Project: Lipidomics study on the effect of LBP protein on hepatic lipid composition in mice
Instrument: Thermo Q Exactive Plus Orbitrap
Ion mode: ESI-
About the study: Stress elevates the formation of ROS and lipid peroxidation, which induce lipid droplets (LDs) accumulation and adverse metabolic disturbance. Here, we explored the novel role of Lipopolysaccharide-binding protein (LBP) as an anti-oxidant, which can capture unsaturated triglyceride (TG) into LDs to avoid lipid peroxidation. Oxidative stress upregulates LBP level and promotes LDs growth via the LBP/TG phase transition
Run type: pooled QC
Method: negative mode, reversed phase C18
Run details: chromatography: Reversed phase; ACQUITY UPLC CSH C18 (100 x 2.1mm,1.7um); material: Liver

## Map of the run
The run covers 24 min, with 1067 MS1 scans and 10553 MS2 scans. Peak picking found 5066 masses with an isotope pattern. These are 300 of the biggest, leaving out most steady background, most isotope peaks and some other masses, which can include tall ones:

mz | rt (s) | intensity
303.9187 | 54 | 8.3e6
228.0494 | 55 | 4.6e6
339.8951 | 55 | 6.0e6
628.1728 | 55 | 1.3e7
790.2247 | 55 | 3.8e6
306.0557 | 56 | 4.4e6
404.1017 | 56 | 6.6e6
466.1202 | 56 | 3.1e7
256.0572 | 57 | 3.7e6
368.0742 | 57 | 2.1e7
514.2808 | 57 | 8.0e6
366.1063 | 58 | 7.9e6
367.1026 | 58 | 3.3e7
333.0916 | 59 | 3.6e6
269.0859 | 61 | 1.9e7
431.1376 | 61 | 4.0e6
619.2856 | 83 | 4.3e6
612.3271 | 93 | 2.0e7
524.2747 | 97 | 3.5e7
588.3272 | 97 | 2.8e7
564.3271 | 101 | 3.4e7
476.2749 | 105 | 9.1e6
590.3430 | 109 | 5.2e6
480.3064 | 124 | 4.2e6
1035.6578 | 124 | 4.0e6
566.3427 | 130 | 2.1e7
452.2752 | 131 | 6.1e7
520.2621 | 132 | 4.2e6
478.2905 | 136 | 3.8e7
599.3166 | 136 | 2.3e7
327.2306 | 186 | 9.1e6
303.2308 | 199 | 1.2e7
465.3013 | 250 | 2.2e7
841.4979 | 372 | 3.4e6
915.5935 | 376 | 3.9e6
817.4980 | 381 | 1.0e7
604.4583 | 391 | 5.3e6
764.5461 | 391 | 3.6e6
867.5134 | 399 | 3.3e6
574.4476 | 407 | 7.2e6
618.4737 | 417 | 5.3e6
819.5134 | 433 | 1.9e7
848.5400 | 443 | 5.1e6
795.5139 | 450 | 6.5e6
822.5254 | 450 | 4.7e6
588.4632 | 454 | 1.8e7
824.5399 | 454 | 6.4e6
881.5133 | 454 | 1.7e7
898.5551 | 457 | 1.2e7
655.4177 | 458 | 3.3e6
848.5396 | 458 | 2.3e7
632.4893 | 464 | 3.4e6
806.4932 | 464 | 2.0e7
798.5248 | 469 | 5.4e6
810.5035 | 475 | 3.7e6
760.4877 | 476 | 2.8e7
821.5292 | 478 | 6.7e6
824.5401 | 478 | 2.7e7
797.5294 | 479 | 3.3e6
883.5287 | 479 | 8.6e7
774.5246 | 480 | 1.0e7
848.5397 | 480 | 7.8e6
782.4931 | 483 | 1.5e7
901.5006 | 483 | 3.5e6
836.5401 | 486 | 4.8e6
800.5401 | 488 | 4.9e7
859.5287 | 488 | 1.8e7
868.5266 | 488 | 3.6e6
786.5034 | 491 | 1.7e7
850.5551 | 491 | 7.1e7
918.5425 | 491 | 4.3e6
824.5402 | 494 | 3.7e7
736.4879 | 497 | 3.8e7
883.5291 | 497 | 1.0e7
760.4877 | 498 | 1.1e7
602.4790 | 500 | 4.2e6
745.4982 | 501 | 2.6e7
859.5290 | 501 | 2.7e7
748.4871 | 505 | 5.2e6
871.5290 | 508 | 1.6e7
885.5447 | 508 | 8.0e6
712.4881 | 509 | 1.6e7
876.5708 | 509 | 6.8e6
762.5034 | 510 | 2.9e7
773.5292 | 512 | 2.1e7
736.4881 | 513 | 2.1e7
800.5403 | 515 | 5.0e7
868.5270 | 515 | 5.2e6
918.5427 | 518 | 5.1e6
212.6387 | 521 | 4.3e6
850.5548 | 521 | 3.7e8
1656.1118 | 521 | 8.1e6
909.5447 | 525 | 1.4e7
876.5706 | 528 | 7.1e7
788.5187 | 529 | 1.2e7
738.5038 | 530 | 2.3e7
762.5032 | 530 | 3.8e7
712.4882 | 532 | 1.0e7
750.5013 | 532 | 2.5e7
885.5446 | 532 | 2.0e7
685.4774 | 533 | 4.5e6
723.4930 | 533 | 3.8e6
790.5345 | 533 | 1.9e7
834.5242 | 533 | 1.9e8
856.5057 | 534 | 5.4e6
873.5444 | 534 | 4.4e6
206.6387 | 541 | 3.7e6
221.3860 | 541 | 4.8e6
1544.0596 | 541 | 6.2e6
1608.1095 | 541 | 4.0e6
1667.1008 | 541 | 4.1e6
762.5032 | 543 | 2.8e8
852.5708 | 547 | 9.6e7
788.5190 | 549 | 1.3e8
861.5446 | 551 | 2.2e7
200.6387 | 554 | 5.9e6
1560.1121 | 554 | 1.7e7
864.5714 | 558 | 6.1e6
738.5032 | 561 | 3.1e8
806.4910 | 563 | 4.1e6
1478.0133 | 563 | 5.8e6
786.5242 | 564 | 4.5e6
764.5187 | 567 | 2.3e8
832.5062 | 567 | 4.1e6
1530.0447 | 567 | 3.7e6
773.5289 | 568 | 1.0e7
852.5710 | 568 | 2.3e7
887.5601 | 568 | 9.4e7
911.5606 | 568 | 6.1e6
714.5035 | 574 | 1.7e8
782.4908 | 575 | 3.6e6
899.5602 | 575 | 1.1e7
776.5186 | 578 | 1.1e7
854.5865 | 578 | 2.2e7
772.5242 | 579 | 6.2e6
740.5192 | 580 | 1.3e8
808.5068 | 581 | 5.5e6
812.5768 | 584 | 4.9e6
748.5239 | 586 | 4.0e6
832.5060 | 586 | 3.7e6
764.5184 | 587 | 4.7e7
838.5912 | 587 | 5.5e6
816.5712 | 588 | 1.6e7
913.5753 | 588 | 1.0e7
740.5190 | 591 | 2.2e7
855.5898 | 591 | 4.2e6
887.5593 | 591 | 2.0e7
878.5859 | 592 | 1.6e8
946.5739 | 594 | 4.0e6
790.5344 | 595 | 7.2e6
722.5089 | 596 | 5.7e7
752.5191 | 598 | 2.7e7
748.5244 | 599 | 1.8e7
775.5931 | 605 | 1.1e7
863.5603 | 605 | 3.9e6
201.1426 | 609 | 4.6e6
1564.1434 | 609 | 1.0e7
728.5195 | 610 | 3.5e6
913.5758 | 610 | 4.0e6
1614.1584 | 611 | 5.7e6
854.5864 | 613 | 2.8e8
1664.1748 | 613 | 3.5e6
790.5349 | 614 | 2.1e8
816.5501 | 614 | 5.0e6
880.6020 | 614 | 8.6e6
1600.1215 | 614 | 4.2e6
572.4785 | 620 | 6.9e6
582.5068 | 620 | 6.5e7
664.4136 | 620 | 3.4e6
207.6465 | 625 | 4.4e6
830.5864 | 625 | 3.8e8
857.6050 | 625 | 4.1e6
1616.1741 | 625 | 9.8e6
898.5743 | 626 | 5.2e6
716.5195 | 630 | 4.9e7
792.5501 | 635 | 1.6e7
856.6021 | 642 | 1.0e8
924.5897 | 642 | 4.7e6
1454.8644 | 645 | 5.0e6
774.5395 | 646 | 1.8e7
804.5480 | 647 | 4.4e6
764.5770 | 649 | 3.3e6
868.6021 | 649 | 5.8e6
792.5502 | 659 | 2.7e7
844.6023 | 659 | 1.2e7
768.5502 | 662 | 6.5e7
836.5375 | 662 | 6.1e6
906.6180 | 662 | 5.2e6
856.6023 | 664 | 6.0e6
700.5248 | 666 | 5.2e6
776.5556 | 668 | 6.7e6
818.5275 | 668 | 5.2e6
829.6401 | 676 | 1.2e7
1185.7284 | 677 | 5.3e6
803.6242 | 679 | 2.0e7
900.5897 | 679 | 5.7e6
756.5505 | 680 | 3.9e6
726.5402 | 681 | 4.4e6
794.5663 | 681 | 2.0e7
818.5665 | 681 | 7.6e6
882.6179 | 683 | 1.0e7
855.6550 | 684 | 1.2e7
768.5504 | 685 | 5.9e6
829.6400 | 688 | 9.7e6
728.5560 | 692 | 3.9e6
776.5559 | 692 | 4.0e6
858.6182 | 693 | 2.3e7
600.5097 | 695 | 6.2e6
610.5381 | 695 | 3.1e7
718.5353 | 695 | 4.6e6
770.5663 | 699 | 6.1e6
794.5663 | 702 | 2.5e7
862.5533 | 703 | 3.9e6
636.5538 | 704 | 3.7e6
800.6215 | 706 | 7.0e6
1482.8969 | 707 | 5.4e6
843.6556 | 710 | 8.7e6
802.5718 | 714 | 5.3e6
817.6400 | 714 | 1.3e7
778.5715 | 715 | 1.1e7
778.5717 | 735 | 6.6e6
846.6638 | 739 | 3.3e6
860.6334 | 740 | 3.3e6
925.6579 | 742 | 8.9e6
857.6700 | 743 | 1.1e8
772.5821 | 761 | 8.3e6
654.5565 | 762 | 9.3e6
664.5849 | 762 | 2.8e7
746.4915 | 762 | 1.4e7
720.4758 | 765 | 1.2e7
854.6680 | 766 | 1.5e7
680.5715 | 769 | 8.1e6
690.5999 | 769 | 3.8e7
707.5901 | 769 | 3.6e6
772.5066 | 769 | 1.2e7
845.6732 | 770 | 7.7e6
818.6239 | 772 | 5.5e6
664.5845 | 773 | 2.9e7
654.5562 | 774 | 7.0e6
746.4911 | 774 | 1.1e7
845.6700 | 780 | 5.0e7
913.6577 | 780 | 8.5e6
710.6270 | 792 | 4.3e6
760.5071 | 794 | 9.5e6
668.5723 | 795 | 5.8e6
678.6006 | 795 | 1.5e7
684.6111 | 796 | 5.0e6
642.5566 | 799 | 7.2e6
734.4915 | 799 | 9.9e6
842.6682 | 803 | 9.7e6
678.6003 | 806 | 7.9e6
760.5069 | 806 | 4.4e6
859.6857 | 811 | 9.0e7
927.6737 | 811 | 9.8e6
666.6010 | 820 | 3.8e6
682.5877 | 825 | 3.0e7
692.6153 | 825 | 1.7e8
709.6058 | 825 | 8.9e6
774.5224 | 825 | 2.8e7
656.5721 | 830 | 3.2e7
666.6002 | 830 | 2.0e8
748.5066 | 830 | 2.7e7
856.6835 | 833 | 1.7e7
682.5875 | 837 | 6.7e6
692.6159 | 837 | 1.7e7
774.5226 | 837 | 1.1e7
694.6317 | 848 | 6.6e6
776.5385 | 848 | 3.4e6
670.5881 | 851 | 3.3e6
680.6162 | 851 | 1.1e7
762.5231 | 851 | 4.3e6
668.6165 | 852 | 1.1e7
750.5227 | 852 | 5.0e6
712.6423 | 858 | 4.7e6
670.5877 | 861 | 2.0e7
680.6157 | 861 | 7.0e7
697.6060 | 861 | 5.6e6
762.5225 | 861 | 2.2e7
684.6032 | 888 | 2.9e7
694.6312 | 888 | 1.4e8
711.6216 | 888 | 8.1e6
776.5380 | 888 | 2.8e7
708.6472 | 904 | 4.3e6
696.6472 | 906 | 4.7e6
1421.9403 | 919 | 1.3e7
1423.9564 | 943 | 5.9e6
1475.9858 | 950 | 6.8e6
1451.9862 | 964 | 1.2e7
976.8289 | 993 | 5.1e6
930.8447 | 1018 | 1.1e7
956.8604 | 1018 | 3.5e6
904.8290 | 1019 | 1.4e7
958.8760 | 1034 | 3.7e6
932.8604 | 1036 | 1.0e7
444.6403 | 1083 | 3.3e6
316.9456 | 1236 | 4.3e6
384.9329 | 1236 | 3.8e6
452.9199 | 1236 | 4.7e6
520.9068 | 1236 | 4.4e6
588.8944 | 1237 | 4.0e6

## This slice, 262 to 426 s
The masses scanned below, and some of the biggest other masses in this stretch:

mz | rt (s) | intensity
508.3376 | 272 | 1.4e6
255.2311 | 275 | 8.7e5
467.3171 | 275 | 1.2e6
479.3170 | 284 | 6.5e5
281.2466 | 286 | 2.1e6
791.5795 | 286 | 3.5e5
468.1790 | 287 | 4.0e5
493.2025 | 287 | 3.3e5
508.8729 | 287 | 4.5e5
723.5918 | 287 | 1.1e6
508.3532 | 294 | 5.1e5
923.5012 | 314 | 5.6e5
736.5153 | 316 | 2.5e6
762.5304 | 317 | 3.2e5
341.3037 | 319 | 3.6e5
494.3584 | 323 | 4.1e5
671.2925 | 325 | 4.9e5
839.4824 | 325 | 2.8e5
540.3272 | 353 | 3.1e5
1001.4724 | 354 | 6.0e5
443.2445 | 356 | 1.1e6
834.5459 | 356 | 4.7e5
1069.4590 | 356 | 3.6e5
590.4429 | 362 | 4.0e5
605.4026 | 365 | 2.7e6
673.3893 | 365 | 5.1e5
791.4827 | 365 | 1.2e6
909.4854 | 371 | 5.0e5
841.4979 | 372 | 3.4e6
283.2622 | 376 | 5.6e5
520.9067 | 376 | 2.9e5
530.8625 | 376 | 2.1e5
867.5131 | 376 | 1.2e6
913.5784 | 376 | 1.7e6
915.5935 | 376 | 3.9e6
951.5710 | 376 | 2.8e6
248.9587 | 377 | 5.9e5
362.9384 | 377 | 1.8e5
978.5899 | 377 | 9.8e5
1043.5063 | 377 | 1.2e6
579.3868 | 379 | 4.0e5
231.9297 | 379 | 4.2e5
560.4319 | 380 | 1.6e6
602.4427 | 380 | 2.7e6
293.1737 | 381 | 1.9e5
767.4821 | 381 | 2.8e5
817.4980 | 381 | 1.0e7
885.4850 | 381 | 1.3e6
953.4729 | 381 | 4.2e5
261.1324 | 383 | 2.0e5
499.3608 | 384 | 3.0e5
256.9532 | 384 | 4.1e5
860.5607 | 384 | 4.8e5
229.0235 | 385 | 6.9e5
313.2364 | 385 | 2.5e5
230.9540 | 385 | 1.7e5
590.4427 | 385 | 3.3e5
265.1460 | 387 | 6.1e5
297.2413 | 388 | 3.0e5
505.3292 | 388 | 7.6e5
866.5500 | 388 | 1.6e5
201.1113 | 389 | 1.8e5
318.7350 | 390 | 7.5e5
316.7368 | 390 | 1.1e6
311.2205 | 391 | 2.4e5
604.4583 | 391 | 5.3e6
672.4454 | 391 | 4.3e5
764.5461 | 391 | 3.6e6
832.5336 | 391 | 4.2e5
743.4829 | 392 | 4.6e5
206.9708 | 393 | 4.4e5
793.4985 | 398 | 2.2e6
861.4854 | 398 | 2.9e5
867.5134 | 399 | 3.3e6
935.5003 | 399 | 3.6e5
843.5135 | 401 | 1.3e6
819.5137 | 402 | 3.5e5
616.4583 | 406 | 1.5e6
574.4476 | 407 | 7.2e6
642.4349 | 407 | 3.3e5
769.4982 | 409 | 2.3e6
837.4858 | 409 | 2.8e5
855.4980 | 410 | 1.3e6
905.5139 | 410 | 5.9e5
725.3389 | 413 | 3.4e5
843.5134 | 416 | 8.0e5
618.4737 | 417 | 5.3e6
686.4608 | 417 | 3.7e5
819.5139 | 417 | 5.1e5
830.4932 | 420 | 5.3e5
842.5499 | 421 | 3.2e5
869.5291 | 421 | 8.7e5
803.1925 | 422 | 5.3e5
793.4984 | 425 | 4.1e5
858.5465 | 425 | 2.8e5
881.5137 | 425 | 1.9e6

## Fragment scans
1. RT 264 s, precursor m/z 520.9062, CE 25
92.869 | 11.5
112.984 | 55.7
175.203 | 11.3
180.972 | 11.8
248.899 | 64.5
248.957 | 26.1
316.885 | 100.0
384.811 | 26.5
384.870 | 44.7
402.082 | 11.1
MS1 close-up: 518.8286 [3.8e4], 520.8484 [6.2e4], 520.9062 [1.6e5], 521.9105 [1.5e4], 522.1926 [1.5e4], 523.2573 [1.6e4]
Reads as inorganic or metal-containing ion.

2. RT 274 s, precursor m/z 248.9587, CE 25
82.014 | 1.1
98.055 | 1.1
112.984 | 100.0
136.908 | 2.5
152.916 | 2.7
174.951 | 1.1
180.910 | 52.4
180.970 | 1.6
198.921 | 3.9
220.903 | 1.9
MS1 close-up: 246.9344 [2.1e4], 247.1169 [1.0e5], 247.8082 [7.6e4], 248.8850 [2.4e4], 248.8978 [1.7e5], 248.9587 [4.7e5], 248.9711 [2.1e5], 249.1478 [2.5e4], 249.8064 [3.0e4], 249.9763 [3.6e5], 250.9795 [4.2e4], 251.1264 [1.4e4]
Reads as inorganic or metal-containing ion. This scan alone may not settle the call.

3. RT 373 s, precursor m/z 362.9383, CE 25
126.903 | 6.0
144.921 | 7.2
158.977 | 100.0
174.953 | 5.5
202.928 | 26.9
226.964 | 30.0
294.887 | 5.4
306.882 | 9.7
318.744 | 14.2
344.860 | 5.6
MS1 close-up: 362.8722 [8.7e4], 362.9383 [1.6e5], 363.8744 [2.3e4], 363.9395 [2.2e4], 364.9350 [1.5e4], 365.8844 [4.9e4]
Reads as inorganic or metal-containing ion.

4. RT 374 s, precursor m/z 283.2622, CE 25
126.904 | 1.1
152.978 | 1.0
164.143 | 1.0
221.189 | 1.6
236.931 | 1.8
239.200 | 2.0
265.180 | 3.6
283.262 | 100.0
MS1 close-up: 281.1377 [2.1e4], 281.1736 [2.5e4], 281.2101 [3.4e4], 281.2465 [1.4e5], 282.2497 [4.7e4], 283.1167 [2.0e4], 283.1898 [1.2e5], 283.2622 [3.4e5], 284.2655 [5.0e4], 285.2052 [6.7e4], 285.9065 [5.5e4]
Tentative composition C18H35O2-. This scan alone may not settle the call.

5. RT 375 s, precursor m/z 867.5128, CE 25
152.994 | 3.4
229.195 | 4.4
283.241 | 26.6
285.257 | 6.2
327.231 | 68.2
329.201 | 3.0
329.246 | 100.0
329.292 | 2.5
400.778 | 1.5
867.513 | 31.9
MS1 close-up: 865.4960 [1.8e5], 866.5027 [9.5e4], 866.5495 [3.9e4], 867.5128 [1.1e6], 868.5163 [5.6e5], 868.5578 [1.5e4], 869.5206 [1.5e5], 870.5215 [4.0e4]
Lipid: PG 22:5_22:6 (C50H77O10P, [M-H]-).
Peak assignments:
  867.513 precursor
  329.246 C22H33O2-
  327.231 C22H31O2-
  285.257 C21H33-
  283.241 C21H31-
  229.195 C17H25-

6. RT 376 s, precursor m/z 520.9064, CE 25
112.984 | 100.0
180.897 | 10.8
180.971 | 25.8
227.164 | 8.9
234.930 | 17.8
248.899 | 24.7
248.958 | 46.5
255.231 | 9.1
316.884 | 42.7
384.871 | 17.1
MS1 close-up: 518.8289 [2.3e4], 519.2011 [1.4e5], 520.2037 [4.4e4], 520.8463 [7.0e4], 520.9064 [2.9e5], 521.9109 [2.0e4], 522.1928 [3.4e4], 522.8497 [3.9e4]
Reads as inorganic or metal-containing ion.

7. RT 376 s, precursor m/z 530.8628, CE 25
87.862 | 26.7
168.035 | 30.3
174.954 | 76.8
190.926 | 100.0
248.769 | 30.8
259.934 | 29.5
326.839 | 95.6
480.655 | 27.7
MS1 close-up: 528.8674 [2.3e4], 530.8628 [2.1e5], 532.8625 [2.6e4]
Reads as inorganic or metal-containing ion.

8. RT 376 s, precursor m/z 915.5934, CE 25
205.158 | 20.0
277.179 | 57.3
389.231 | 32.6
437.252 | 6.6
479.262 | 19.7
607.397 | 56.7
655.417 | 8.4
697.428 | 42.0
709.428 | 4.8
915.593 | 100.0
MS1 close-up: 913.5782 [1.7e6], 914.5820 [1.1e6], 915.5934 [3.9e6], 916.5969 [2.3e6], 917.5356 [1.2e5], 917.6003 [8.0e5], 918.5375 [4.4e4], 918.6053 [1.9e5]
[M-H]- of C56H84O10; a weak lead is CC(C)(C)c1cc(CCC(=O)OCC(CO)(COC(=O)CCc2cc(C(C)(C)C)c(O)c(C(C)(C)C)c2)COC(=O)CCc2cc(C(C)(C)C)c(O)c(C(C)(C)C)c2)cc(C(C)(C)C)c1O or something close to it. Likely class: Benzene and substituted derivatives.
Chance of each structure for C56H84O10 [M-H]-:
  CC(C)(C)c1cc(CCC(=O)OCC(CO)(COC(=O)CCc2cc(C(C)(C)C)c(O)c(C(C)(C)C)c2)COC(=O)CCc2cc(C(C)(C)C)c(O)c(C(C)(C)C)c2)cc(C(C)(C)C)c1O: 0.43
  something else: 0.57
Peak assignments:
  915.593 precursor
  709.428 C42H61O9-
  697.428 C41H61O9-
  655.417 C39H59O8-
  607.397 C38H55O6-
  479.262 C26H39O8-
  437.252 C24H37O7-
  389.231 C23H33O5-
  277.179 C17H25O3-
  205.158 C14H21O-

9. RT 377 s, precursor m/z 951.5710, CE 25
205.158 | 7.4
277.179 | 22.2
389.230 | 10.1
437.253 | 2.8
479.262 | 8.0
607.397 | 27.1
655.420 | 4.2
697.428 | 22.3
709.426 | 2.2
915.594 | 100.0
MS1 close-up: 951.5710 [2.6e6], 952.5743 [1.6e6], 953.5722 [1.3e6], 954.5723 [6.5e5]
Appears at about the same time as scan 8, and the two masses fit one molecule, C56H84O10, as [M-H]- there and [M+Cl]- here. So this ion is probably C56H84ClO10-.
Chance of each structure for C56H84O10 [M+Cl]-:
  CC(C)(C)c1cc(CCC(=O)OCC(CO)(COC(=O)CCc2cc(C(C)(C)C)c(O)c(C(C)(C)C)c2)COC(=O)CCc2cc(C(C)(C)C)c(O)c(C(C)(C)C)c2)cc(C(C)(C)C)c1O: 0.50
  something else: 0.50
Peak assignments:
  915.594 C56H83O10- (HCl lost)
  697.428 C41H61O9-
  607.397 C38H55O6-
  479.262 C26H39O8-
  389.230 C23H33O5-
  277.179 C17H25O3-
  205.158 C14H21O-

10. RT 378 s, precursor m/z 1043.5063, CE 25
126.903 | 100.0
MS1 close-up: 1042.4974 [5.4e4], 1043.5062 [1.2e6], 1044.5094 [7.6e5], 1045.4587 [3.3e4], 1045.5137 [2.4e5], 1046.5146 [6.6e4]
Tentative composition C53H79F3O15P-. This ion alone may not settle the call. Much of the strong signal is not assigned to this ion.

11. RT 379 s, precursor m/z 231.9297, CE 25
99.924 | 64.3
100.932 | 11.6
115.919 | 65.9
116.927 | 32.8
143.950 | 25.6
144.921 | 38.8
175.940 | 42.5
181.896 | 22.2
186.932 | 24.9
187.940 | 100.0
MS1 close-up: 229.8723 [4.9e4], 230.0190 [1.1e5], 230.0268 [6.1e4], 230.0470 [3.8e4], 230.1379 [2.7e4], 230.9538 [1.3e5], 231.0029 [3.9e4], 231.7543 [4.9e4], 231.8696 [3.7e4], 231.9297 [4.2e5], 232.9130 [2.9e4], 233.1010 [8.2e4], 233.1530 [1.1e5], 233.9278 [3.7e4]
Reads as inorganic or metal-containing ion.

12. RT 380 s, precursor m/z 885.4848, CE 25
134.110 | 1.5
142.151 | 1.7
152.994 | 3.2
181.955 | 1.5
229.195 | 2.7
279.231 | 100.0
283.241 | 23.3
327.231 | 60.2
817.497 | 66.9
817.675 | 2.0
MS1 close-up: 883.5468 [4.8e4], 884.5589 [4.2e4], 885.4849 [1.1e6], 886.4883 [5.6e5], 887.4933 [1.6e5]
Tentative composition C47H75NaO12P-.
Peak assignments:
  817.497 C46H74O10P- (CHNaO2 lost)
  327.231 C22H31O2-
  283.241 C21H31-
  279.231 C18H31O2-

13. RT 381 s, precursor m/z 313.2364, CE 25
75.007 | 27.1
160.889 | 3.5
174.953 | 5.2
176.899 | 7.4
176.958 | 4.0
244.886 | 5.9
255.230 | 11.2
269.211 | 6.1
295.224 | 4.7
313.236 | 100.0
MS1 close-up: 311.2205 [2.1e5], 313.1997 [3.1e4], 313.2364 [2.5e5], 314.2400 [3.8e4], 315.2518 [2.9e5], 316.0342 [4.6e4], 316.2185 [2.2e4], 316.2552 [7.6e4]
Tentative composition C18H33O4-.

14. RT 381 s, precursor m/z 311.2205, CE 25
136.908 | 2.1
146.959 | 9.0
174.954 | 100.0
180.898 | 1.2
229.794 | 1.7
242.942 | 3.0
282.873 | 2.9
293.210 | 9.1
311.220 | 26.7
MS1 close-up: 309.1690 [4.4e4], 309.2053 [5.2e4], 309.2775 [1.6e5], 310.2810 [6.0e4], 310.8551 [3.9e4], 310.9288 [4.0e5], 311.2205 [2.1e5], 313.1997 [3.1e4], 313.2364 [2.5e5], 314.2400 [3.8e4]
Tentative composition C18H31O4-. Much of the strong signal is not assigned to this ion. The spectrum may be mixed.

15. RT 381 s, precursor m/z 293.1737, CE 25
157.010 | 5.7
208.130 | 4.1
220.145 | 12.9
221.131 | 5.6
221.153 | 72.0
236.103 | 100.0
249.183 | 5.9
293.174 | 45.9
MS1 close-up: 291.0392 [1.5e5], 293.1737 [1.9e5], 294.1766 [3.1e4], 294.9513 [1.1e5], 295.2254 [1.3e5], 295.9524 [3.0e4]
Ion C17H25O4-, likely [M-H]- of C17H26O4; structure open.
Chance of each structure for C17H26O4 [M-H]-:
  CC(C)(C)C1=CC(O)(CCC(=O)O)C=C(C(C)(C)C)C1=O: 0.37
  CCOC(=O)C1=CC(O)(C(C)(C)C)C(=O)C(C(C)(C)C)=C1: 0.04
  (3,5-ditert-butyl-4-hydroxyphenyl) 3-hydroxypropanoate, CC(C)(C)c1cc(OC(=O)CCO)cc(C(C)(C)C)c1O: 0.04
  something else: 0.55
Peak assignments:
  293.174 precursor
  249.183 C16H25O2- (CO2 lost)
  236.103 C13H16O4-•
  221.153 C14H21O2- (C3H4O2 lost)
  220.145 C14H20O2-•

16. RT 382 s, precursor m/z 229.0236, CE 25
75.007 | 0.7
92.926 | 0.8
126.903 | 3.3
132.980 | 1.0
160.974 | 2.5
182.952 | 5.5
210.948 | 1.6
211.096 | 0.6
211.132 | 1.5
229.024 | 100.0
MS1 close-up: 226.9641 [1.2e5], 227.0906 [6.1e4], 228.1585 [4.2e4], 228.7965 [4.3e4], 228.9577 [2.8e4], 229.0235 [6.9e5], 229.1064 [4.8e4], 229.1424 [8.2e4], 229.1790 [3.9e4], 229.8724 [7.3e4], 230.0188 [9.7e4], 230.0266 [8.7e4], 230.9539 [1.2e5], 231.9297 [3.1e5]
Reads as inorganic or metal-containing ion.

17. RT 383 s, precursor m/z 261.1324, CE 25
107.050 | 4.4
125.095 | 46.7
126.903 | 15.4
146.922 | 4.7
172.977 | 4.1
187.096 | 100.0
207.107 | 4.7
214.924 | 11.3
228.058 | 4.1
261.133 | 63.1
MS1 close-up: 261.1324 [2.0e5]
Tentative composition C12H21O6-. This scan alone may not settle the call.
Peak assignments:
  261.133 precursor
  187.096 C9H15O4- (C3H6O2 lost)
  125.095 C8H13O-
  107.050 C7H7O-

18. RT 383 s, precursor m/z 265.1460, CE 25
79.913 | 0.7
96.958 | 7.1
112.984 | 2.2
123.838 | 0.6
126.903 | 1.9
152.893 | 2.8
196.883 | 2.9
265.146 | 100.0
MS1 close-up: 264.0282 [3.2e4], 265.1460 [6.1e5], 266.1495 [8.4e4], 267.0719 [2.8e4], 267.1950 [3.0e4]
Reads as inorganic or metal-containing ion.

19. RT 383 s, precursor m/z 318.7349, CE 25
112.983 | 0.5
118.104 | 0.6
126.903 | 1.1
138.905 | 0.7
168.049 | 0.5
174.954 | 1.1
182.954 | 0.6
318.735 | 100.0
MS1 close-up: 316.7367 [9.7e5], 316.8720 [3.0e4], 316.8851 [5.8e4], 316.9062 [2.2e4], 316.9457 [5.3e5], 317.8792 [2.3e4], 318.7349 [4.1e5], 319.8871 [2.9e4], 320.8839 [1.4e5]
Reads as inorganic or metal-containing ion.

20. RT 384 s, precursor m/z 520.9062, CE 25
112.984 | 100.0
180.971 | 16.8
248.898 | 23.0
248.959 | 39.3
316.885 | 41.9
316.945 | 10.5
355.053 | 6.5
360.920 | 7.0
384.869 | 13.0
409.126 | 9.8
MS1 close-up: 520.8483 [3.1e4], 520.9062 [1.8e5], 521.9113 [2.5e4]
Reads as inorganic or metal-containing ion.

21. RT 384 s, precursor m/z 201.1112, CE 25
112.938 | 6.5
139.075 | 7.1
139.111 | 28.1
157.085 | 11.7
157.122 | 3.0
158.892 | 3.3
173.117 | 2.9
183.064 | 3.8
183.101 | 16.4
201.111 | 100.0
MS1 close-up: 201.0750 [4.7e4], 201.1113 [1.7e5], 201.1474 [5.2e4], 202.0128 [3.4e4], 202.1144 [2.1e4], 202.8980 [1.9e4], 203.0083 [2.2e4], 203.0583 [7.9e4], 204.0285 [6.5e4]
Tentative composition C10H17O4-.
Peak assignments:
  201.111 precursor
  183.101 C10H15O3- (H2O lost)
  173.117 C9H17O3- (CO lost)
  157.122 C9H17O2- (CO2 lost)
  157.085 C8H13O3- (C2H4O lost)
  139.111 C9H15O- (CH2O3 lost)
  139.075 C8H11O2- (C2H6O2 lost)

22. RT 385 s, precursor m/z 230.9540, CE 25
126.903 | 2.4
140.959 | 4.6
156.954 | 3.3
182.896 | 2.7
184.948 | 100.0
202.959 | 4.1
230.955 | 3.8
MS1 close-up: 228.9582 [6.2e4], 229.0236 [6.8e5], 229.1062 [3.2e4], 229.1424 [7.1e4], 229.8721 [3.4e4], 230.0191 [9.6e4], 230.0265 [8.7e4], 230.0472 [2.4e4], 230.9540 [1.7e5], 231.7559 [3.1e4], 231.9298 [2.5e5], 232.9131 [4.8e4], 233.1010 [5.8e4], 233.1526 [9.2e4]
Reads as inorganic or metal-containing ion.

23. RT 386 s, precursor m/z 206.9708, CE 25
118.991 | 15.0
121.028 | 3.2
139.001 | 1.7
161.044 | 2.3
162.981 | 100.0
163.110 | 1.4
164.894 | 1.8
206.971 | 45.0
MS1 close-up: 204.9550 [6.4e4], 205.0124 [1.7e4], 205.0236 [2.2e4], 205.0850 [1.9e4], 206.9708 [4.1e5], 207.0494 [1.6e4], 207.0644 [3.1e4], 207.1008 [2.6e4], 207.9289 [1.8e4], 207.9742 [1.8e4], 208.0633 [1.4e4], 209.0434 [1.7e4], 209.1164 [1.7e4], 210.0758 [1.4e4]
Reads as inorganic or metal-containing ion. This scan alone may not settle the call.

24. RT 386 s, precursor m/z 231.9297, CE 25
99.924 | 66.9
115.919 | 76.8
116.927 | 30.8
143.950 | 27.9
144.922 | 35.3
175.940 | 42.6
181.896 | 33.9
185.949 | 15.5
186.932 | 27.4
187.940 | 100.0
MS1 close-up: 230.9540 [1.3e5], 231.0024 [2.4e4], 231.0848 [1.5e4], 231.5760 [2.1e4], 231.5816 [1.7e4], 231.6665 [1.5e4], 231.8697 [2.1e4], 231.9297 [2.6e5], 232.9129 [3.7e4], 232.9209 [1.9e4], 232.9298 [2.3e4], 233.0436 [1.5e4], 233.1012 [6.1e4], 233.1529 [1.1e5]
Reads as inorganic or metal-containing ion.

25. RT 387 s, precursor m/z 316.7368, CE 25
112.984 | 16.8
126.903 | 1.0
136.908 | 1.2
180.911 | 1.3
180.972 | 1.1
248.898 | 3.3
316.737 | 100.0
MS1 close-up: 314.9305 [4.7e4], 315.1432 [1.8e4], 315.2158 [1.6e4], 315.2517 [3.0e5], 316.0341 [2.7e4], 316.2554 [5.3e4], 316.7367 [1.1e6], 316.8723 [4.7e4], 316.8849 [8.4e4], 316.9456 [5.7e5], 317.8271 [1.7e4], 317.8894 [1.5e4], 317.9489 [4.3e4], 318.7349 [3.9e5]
Reads as inorganic or metal-containing ion.

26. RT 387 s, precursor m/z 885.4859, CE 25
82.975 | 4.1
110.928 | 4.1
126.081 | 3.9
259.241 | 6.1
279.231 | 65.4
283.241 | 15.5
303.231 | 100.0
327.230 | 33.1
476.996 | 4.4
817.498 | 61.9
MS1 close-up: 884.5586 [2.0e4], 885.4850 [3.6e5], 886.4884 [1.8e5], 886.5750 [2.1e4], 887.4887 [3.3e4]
Tentative composition C47H75NaO12P-.
Peak assignments:
  817.498 C46H74O10P- (CHNaO2 lost)
  327.230 C22H31O2-
  303.231 C20H31O2-
  283.241 C21H31-
  279.231 C18H31O2-
  259.241 C19H31-
  82.975 CNaO3-

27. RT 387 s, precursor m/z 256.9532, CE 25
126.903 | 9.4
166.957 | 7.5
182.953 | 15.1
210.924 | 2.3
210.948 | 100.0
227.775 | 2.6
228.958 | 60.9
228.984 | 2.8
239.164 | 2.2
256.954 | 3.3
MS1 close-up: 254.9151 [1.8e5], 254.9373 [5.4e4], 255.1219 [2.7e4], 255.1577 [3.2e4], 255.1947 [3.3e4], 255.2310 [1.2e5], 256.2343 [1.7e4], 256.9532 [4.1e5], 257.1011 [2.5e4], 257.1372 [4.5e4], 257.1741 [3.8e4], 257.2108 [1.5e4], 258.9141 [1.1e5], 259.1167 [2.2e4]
Reads as inorganic or metal-containing ion.

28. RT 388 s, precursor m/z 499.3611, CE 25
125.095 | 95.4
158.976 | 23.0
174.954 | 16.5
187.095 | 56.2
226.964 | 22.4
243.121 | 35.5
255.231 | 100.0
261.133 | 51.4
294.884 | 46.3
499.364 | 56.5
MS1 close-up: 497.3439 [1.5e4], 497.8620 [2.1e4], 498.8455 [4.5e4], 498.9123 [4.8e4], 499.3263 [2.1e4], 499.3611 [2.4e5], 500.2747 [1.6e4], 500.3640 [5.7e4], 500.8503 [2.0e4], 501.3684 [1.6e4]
Candidate ion formulas, none certain: C22H52N4O6P-, score 0.38.

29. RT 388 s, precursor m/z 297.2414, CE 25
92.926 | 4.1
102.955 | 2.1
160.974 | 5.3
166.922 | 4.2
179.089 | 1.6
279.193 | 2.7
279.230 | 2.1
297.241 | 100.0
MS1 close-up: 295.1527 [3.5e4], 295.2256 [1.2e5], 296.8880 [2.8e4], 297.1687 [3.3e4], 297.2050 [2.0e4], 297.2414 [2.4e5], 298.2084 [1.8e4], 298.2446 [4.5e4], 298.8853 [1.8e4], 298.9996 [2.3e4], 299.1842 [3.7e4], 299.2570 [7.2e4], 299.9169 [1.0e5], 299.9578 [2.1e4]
Tentative composition C18H33O3-.

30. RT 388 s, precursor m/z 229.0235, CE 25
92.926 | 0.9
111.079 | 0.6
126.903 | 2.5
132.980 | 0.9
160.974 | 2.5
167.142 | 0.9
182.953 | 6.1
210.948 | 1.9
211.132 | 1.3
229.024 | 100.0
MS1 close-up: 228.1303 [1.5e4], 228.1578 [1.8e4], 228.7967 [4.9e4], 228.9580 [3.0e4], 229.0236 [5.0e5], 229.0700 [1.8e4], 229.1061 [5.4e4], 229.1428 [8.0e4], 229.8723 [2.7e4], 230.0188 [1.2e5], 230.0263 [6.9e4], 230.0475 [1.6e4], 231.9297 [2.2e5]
Reads as inorganic or metal-containing ion.

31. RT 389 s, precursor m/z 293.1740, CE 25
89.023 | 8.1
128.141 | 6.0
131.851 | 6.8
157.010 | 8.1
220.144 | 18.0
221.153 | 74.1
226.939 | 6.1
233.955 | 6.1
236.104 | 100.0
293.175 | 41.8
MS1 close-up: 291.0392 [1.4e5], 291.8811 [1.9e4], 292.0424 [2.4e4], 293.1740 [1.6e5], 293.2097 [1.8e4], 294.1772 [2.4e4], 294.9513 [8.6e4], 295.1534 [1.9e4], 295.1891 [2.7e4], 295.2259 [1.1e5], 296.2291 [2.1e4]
Ion C17H25O4-, likely [M-H]- of C17H26O4; structure open.
Chance of each structure for C17H26O4 [M-H]-:
  CC(C)(C)C1=CC(O)(CCC(=O)O)C=C(C(C)(C)C)C1=O: 0.36
  CCOC(=O)C1=CC(O)(C(C)(C)C)C(=O)C(C(C)(C)C)=C1: 0.04
  (3,5-ditert-butyl-4-hydroxyphenyl) 3-hydroxypropanoate, CC(C)(C)c1cc(OC(=O)CCO)cc(C(C)(C)C)c1O: 0.04
  something else: 0.56
Peak assignments:
  293.175 precursor
  236.104 C13H16O4-•
  221.153 C14H21O2- (C3H4O2 lost)
  220.144 C14H20O2-•

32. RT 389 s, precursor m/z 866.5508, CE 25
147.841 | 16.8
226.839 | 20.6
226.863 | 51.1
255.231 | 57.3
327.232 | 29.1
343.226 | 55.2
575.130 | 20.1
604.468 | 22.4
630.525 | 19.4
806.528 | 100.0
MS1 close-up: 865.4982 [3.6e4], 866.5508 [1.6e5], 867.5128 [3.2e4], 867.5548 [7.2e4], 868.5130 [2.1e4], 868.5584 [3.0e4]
Tentative composition C47H81NO11P-.
Peak assignments:
  806.528 C45H77NO9P- (C2H4O2 lost)
  343.226 C22H31O3-
  255.231 C16H31O2-

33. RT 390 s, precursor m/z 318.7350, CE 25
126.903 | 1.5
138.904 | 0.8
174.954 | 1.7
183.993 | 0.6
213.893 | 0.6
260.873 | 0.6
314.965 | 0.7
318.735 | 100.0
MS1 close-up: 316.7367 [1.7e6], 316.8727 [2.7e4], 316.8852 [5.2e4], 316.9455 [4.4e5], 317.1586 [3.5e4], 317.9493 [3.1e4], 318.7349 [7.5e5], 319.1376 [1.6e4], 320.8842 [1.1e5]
Reads as inorganic or metal-containing ion.

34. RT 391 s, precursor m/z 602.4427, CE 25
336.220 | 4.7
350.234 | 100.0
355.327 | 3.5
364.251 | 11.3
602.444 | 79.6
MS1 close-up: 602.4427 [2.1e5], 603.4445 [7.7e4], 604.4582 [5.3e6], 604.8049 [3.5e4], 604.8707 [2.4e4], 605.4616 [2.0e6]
Ion C33H64NO6S-, likely [M-H]- of C33H65NO6S; structure open. Likely class: Fatty Acyls.
Peak assignments:
  602.444 precursor
  350.234 C17H36NO4S-

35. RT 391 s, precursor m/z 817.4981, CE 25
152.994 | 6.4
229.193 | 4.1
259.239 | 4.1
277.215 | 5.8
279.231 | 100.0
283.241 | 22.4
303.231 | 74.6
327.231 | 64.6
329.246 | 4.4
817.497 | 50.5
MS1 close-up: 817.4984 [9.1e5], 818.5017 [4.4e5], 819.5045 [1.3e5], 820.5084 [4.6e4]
Fragments are those of a phosphatidylglycerol (or its isomer BMP). Mass fits PG 40:8, C46H75O10P, as [M-H]-.
Peak assignments:
  817.497 precursor
  329.246 C22H33O2-
  327.231 C22H31O2-
  303.231 C20H31O2-
  283.241 C21H31-
  279.231 C18H31O2-
  277.215 C18H29O2-
  152.994 C3H6O5P-

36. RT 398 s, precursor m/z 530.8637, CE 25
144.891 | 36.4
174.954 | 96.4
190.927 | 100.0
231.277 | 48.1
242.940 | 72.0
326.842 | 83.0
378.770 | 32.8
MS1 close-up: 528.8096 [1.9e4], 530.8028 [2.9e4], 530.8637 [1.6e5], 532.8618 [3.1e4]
Reads as inorganic or metal-containing ion.

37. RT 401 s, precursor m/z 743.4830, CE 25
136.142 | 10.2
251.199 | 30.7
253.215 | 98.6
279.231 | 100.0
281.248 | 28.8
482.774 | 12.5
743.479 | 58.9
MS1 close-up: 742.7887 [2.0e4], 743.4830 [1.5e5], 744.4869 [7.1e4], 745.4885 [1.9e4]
Ion C40H72O10P-, likely [M-H]- of C40H73O10P; structure open. Likely class: Glycerophospholipids.
Peak assignments:
  743.479 precursor
  279.231 C18H31O2-
  253.215 C16H29O2-
  251.199 C16H27O2-

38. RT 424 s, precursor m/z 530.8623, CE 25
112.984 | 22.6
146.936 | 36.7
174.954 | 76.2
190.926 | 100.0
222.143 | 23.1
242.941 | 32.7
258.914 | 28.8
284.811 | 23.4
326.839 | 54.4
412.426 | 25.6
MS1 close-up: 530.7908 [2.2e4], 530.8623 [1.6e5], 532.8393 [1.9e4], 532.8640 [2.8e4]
Reads as inorganic or metal-containing ion.

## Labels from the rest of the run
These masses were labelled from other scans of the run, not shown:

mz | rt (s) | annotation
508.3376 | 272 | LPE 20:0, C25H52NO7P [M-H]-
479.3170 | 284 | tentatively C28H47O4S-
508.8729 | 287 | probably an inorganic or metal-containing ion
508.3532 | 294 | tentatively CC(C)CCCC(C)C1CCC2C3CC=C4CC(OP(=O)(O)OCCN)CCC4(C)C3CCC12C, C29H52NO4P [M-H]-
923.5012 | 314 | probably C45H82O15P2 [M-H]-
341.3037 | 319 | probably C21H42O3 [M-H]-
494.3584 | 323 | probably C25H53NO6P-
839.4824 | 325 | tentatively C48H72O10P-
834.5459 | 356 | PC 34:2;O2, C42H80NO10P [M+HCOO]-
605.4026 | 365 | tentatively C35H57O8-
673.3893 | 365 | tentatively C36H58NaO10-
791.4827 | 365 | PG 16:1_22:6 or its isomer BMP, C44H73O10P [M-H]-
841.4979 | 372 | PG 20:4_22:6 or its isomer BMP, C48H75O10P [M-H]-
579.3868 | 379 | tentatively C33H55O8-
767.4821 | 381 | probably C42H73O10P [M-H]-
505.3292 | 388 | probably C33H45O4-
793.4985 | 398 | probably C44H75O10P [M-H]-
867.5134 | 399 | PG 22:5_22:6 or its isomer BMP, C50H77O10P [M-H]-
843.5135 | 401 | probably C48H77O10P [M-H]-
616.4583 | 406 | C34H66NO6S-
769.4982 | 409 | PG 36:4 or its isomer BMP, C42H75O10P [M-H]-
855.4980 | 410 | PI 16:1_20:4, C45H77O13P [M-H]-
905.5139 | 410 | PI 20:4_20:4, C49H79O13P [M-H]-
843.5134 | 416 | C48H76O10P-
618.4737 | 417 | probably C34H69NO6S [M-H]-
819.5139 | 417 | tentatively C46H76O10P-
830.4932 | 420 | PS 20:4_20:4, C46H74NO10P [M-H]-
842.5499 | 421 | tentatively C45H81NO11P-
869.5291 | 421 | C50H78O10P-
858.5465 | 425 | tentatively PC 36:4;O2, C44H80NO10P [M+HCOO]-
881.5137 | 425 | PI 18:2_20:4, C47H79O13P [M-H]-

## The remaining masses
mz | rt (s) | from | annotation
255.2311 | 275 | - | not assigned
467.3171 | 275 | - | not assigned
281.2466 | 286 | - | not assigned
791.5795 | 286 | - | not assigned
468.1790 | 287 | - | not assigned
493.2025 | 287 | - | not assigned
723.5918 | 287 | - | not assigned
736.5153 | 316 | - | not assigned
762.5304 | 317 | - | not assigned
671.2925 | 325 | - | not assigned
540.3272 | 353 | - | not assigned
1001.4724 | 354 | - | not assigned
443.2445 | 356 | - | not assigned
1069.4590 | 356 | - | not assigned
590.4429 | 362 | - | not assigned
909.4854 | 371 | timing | probably [M-H+HCOONa]- of the molecule that gives 841.4979 (PG 20:4_22:6 or its isomer BMP)
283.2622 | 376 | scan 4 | tentatively C18H35O2-
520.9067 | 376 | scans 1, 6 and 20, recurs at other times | probably an inorganic or metal-containing ion (perhaps background, or a peak's tail)
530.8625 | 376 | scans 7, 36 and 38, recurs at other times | probably an inorganic or metal-containing ion (perhaps background, or a peak's tail)
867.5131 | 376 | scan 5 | PG 22:5_22:6 or its isomer BMP, C50H77O10P [M-H]-
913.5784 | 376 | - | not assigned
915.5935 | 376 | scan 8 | tentatively CC(C)(C)c1cc(CCC(=O)OCC(CO)(COC(=O)CCc2cc(C(C)(C)C)c(O)c(C(C)(C)C)c2)COC(=O)CCc2cc(C(C)(C)C)c(O)c(C(C)(C)C)c2)cc(C(C)(C)C)c1O or an isomer, C56H84O10 [M-H]-, usually a lab contaminant
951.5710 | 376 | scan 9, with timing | probably [M+Cl]- of the molecule that gives 915.5935 (C56H84O10), usually a lab contaminant
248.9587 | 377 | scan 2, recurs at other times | probably an inorganic or metal-containing ion (perhaps background, or a peak's tail)
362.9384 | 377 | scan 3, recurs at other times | probably an inorganic or metal-containing ion (perhaps background, or a peak's tail)
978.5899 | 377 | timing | probably [M+NO3]- of the molecule that gives 915.5935 (C56H84O10), usually a lab contaminant
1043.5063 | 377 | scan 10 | tentatively C53H79F3O15P- (the spectrum may be mixed)
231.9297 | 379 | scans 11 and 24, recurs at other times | probably an inorganic or metal-containing ion (perhaps background, or a peak's tail)
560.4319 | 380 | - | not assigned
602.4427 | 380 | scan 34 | probably C33H65NO6S [M-H]-
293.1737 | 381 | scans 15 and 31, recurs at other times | probably C17H26O4 [M-H]- (perhaps background, or a peak's tail)
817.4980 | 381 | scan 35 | PG 40:8 or its isomer BMP, C46H75O10P [M-H]-
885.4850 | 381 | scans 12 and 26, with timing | probably [M-H+HCOONa]- of the molecule that gives 817.4980 (PG 40:8 or its isomer BMP)
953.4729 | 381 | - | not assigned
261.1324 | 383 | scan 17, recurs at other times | tentatively C12H21O6- (perhaps background, or a peak's tail)
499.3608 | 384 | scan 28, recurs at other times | not assigned (perhaps background, or a peak's tail)
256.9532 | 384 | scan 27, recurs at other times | probably an inorganic or metal-containing ion (perhaps background, or a peak's tail)
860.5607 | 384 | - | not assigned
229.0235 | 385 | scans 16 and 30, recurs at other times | probably an inorganic or metal-containing ion (perhaps background, or a peak's tail)
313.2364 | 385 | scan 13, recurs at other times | tentatively C18H33O4- (perhaps background, or a peak's tail)
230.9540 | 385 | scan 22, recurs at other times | probably an inorganic or metal-containing ion (perhaps background, or a peak's tail)
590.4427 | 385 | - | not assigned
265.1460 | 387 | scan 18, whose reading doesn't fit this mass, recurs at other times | not assigned (perhaps background, or a peak's tail)
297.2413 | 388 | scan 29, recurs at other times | tentatively C18H33O3- (perhaps background, or a peak's tail)
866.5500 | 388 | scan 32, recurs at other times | tentatively C47H81NO11P- (perhaps background, or a peak's tail)
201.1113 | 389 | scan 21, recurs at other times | tentatively C10H17O4- (perhaps background, or a peak's tail)
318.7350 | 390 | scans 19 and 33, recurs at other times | probably an inorganic or metal-containing ion (perhaps background, or a peak's tail)
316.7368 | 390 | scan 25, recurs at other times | probably an inorganic or metal-containing ion (perhaps background, or a peak's tail)
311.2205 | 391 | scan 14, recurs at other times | tentatively C18H31O4- (the spectrum may be mixed) (perhaps background, or a peak's tail)
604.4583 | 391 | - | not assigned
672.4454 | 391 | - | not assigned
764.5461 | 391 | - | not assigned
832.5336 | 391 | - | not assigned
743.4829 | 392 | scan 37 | probably C40H73O10P [M-H]-
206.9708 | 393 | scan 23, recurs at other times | probably an inorganic or metal-containing ion (perhaps background, or a peak's tail)
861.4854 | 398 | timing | probably [M-H+HCOONa]- of the molecule that gives 793.4985 (C44H75O10P)
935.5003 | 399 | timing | probably [M-H+HCOONa]- of the molecule that gives 867.5134 (PG 22:5_22:6 or its isomer BMP)
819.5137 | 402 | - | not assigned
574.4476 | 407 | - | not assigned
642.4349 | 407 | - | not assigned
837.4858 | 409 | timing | probably [M-H+HCOONa]- of the molecule that gives 769.4982 (PG 36:4 or its isomer BMP)
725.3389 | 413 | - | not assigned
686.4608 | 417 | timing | probably [M-H+HCOONa]- of the molecule that gives 618.4737 (C34H69NO6S)
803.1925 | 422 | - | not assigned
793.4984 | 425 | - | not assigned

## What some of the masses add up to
- At 372 s, 2 masses probably come from one molecule, PG 20:4_22:6 or its isomer BMP (C48H75O10P): 841.4979 [M-H]- and 909.4854 [M-H+HCOONa]-.
- At 376 s, 3 masses probably come from one molecule, tentatively CC(C)(C)c1cc(CCC(=O)OCC(CO)(COC(=O)CCc2cc(C(C)(C)C)c(O)c(C(C)(C)C)c2)COC(=O)CCc2cc(C(C)(C)C)c(O)c(C(C)(C)C)c2)cc(C(C)(C)C)c1O or an isomer (C56H84O10), usually a lab contaminant: 915.5935 [M-H]-, 951.5710 [M+Cl]- and 978.5899 [M+NO3]-.
- At 381 s, 2 masses probably come from one molecule, PG 40:8 or its isomer BMP (C46H75O10P): 817.4980 [M-H]- and 885.4850 [M-H+HCOONa]-.
- At 398 s, 2 masses probably come from one molecule, C44H75O10P: 793.4985 [M-H]- and 861.4854 [M-H+HCOONa]-.
- At 399 s, 2 masses probably come from one molecule, PG 22:5_22:6 or its isomer BMP (C50H77O10P): 867.5134 [M-H]- and 935.5003 [M-H+HCOONa]-.
- At 409 s, 2 masses probably come from one molecule, PG 36:4 or its isomer BMP (C42H75O10P): 769.4982 [M-H]- and 837.4858 [M-H+HCOONa]-.
- At 417 s, 2 masses probably come from one molecule, C34H69NO6S: 618.4737 [M-H]- and 686.4608 [M-H+HCOONa]-.